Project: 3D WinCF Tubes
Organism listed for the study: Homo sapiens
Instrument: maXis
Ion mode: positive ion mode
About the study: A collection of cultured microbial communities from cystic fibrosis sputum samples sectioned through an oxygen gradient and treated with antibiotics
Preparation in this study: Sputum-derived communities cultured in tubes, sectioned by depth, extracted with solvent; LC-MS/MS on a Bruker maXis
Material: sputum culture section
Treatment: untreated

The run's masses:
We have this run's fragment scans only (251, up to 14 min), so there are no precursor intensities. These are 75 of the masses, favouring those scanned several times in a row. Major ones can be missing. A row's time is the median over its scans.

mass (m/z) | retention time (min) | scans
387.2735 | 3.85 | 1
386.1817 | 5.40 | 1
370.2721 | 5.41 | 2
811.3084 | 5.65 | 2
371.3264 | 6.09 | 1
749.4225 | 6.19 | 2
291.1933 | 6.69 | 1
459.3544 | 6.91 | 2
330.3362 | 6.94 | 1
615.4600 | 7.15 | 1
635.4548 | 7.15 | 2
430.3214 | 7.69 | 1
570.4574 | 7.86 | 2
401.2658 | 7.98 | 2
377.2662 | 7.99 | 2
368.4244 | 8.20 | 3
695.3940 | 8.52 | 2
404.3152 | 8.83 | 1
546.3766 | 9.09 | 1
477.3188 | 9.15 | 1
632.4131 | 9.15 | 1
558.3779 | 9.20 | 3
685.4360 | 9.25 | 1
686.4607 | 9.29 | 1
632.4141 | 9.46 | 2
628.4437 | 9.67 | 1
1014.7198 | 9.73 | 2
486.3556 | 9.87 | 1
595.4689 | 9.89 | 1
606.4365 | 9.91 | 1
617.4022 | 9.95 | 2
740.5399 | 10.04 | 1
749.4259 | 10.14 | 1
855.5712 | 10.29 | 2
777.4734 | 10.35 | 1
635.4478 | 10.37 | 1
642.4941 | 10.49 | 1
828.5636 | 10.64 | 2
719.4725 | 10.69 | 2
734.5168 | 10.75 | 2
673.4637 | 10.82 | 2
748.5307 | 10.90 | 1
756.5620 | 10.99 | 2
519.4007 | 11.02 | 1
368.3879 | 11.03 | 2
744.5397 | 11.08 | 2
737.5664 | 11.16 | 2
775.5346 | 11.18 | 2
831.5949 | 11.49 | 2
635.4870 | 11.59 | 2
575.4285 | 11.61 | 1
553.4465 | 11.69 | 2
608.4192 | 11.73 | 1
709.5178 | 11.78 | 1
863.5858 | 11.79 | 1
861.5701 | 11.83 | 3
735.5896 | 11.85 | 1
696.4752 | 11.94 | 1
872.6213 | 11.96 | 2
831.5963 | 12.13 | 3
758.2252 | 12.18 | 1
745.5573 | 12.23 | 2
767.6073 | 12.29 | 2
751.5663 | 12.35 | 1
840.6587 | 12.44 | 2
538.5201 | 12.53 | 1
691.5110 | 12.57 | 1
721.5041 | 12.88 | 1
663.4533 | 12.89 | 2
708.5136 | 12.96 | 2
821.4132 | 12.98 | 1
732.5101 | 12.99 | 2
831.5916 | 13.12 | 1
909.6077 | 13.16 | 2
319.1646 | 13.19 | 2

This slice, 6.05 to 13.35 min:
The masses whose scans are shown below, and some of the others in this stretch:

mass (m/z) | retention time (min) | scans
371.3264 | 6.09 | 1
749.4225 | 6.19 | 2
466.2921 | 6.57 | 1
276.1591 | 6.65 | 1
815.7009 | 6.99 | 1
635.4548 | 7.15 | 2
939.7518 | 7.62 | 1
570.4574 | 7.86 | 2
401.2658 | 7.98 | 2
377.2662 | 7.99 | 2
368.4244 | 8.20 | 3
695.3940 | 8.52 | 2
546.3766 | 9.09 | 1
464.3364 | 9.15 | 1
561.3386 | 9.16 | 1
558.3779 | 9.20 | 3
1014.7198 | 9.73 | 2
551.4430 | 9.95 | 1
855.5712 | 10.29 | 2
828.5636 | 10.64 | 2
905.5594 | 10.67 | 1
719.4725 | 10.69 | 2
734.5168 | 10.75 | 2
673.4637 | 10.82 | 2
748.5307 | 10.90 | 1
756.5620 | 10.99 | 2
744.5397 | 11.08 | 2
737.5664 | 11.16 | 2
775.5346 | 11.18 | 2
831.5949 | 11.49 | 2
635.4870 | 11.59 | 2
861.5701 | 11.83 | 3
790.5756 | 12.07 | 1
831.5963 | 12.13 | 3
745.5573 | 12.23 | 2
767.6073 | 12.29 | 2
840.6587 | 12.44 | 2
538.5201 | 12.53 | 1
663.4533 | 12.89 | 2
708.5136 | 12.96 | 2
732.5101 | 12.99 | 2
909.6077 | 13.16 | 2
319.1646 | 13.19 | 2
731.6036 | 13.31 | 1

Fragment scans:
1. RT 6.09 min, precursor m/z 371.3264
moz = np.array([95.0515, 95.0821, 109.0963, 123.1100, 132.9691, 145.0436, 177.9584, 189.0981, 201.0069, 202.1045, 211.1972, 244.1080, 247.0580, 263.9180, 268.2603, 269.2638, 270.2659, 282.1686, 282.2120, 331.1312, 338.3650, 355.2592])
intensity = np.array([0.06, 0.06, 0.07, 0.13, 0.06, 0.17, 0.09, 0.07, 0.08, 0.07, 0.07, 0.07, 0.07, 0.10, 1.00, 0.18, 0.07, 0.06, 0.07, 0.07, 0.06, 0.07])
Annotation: Composition C21H43N2O3+; not identified further. Confidence 0.98.
Peaks:
268.2603 C17H34NO+ (loss of C4H9NO2)

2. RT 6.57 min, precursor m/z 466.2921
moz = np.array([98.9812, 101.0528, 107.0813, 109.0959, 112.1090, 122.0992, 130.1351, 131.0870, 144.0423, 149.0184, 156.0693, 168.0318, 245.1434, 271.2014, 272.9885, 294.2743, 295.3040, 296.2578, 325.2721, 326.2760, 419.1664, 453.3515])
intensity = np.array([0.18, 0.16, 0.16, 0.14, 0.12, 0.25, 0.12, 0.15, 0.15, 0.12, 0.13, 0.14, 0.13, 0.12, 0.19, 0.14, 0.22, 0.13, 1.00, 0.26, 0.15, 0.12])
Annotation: Fragments are those of a lysophosphatidylethanolamine. Mass fits LPE 17:1, C22H44NO7P, as [M+H]+.
Peaks:
325.2721 C20H37O3+ (loss of C2H8NO4P)
296.2578 C18H34NO2+ (loss of C4H11O5P)
144.0423 C2H11NO4P+

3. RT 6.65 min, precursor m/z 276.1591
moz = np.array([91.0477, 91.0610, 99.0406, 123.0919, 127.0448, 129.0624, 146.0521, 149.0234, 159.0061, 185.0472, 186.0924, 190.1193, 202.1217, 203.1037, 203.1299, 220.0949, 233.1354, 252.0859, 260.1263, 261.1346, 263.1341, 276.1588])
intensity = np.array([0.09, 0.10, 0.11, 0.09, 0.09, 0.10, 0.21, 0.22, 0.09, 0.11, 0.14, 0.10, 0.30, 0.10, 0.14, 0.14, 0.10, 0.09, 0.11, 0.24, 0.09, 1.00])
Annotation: Ion formula probably C16H22NO3+.

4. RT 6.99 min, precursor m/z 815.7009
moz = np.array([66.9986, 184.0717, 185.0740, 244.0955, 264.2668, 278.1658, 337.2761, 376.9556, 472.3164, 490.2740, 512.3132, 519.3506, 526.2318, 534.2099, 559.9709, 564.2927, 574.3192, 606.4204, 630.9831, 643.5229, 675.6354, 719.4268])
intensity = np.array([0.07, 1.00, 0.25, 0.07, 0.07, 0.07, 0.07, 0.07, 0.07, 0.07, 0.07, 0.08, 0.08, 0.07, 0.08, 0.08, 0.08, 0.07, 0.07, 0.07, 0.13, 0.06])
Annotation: Fragments are those of a sphingomyelin. Mass fits SM 42:1;O2, C47H95N2O6P, as [M+H]+. Only the total of carbons and double bonds is known.
Peaks:
519.3506 C26H52N2O6P+
264.2668 C18H34N+
184.0717 C5H15NO4P+

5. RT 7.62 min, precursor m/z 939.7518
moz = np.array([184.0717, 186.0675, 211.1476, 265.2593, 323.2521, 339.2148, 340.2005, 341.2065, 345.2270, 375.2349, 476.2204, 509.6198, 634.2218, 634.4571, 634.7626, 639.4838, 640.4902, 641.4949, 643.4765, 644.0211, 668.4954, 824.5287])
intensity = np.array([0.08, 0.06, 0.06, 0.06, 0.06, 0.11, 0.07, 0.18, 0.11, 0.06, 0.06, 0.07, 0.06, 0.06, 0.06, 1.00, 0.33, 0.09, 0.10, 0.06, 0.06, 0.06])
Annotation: Tentatively the lipid PC 46:4 (C54H100NO8P, [M+NH4]+). Confidence 0.58.
Peaks:
643.4765 C35H68N2O6P+
340.2005 C18H31NO3P+
339.2148 C19H31O5+
323.2521 C15H35N2O5+
211.1476 C16H19+
184.0717 C5H15NO4P+

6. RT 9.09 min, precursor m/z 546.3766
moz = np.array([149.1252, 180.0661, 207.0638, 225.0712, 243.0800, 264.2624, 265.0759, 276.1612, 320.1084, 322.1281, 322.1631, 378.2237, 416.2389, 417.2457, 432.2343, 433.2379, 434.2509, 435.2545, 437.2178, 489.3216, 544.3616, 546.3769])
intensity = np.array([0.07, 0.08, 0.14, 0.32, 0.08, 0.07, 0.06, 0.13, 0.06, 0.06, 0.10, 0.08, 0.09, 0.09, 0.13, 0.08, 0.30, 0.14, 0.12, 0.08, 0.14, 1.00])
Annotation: Formula: undetermined. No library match.

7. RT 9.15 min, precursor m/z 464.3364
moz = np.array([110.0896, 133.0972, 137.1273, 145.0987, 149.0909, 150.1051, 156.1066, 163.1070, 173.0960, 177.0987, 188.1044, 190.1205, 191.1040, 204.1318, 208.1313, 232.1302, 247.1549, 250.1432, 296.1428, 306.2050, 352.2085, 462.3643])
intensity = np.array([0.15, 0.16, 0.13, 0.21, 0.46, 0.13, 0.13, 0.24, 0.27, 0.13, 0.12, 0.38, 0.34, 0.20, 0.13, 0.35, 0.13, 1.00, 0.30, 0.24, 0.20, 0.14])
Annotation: Ion formula probably C27H46NO5+.

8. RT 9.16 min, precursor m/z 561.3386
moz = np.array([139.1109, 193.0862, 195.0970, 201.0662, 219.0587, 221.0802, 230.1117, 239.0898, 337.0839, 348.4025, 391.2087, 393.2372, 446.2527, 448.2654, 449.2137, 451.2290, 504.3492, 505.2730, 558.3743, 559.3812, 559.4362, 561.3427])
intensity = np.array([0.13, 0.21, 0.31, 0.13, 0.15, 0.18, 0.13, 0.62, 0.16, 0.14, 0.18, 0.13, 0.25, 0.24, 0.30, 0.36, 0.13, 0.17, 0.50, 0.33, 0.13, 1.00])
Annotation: Mass differences fit C4H8 to 505.2730. Formula: undetermined. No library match.

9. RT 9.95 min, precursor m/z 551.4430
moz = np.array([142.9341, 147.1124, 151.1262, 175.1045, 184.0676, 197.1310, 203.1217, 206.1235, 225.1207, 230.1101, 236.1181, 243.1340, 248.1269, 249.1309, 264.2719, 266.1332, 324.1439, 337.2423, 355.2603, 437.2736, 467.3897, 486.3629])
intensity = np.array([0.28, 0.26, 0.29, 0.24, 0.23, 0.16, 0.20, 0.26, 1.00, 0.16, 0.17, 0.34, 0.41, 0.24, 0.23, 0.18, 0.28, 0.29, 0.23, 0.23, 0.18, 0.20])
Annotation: Formula: undetermined. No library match.

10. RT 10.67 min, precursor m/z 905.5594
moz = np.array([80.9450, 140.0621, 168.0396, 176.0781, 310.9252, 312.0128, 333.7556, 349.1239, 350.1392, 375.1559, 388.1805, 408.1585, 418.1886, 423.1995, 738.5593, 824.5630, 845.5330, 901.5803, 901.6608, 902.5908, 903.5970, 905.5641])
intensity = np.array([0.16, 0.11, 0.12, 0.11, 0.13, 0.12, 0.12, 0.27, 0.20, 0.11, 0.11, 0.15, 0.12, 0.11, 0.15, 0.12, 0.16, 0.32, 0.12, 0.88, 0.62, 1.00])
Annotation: Mass differences fit C2H4O2 to 845.5330. Formula: undetermined. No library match.

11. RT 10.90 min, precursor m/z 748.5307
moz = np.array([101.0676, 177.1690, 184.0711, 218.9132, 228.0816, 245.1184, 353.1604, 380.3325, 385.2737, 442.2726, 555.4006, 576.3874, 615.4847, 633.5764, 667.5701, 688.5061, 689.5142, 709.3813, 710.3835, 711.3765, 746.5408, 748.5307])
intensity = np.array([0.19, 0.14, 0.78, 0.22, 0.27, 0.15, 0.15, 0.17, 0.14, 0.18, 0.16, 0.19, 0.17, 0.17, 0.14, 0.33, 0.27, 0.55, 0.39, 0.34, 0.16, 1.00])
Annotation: Level 4: C43H75NO7P+.
Peaks:
748.5307 C43H75NO7P+ precursor
688.5061 C41H71NO5P+ (loss of C2H4O2)
615.4847 C39H68O3P+ (loss of C4H7NO4)
442.2726 C23H41NO5P+
385.2737 C25H37O3+
380.3325 C27H42N+
228.0816 C17H10N+
184.0711 C5H15NO4P+

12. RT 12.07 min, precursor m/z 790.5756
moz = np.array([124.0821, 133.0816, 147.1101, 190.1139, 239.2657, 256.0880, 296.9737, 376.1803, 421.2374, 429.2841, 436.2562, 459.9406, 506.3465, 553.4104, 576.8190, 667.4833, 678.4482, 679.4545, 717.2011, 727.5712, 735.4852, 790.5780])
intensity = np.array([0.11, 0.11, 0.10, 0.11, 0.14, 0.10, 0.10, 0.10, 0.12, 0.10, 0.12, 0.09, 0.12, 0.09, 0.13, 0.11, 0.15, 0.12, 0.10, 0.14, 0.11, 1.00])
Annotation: ether phosphatidylcholine; PC O-38:7; C46H80NO7P; [M+H]+.
Peaks:
790.5780 C46H81NO7P+ precursor
678.4482 C38H65NO7P+ (loss of C8H16)
421.2374 C27H33O4+

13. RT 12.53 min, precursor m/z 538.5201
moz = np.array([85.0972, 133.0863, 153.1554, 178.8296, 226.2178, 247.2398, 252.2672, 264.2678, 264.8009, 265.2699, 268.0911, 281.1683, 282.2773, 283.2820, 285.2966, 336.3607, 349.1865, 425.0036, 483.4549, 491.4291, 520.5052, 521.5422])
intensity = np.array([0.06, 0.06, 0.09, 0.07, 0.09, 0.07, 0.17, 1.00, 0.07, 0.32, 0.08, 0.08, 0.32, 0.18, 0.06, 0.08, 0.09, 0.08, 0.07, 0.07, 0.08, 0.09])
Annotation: Level 3: Cer 18:1;O2/16:0 | C34H67NO3 | [M+H]+.
Peaks:
520.5052 C34H66NO2+ (loss of H2O)
336.3607 C23H46N+
282.2773 C18H36NO+
264.2678 C18H34N+
252.2672 C17H34N+
247.2398 C18H31+
226.2178 C14H28NO+

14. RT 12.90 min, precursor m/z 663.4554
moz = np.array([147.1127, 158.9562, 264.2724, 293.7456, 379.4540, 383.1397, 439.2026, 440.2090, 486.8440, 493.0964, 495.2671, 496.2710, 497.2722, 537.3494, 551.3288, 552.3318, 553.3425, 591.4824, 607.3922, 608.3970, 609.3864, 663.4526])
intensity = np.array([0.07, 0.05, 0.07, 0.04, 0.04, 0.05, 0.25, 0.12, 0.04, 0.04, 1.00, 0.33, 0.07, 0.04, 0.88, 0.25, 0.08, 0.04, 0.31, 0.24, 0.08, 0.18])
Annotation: [M+H]+ of C42H63O4P. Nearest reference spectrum Tris(2,4-di-tert-butylphenyl)phosphate, CC(C)(C)c1ccc(OP(=O)(Oc2ccc(C(C)(C)C)cc2C(C)(C)C)Oc2ccc(C(C)(C)C)cc2C(C)(C)C)c(C(C)(C)C)c1; the fit is partial, so an isomer is as likely. Compound class: Organic acids and derivatives > Organic phosphoric acids and derivatives.
Peaks:
663.4526 C42H64O4P+ precursor
607.3922 C38H56O4P+ (loss of C4H8)
551.3288 C34H48O4P+ (loss of C8H16)
495.2671 C30H40O4P+ (loss of C12H24)
439.2026 C26H32O4P+
383.1397 C22H24O4P+

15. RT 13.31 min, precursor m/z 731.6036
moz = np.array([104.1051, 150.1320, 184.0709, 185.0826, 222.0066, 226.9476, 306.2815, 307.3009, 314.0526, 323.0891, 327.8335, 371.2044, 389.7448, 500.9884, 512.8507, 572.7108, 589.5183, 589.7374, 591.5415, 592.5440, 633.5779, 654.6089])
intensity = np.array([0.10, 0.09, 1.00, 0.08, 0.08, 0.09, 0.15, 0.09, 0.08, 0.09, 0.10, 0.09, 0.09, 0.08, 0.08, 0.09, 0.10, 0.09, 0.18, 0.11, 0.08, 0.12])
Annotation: [M+H]+ of SM 36:1;O2, C41H83N2O6P (rule-based lipid annotation).
Peaks:
307.3009 C21H39O+

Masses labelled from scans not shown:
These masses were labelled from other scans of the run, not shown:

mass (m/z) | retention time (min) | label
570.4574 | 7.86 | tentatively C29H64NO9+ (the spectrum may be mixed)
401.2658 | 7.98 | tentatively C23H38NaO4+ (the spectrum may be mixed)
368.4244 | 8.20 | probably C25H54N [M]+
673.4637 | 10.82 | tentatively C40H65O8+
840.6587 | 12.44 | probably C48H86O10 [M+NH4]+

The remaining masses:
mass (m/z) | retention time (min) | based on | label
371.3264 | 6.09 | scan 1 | C21H43N2O3+
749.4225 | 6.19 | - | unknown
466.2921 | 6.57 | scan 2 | LPE 17:1, C22H44NO7P [M+H]+
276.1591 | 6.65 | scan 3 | tentatively C16H22NO3+
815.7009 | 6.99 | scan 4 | SM 42:1;O2, C47H95N2O6P [M+H]+
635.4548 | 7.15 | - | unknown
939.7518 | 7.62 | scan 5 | tentatively PC 46:4, C54H100NO8P [M+NH4]+
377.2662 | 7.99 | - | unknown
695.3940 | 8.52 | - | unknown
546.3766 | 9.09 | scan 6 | unknown
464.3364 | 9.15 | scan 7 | tentatively C27H46NO5+
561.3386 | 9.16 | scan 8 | unknown
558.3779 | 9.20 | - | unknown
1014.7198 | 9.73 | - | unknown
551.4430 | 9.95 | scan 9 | unknown
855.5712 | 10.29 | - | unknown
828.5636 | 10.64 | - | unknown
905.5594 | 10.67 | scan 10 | unknown
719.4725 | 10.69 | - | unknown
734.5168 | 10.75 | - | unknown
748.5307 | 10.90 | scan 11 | C43H75NO7P+
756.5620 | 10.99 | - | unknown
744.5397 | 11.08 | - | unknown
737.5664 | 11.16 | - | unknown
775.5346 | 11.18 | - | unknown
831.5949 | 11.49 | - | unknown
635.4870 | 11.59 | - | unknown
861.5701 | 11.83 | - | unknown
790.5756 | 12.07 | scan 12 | PC O-38:7, C46H80NO7P [M+H]+
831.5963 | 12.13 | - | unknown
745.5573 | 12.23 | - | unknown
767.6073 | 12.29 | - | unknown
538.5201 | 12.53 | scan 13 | Cer 18:1;O2/16:0, C34H67NO3 [M+H]+
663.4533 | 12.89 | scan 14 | tentatively Tris(2,4-di-tert-butylphenyl)phosphate or an isomer, C42H63O4P [M+H]+, usually a lab contaminant
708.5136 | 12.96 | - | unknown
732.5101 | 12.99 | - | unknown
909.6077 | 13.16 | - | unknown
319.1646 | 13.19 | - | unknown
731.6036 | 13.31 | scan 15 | SM 36:1;O2, C41H83N2O6P [M+H]+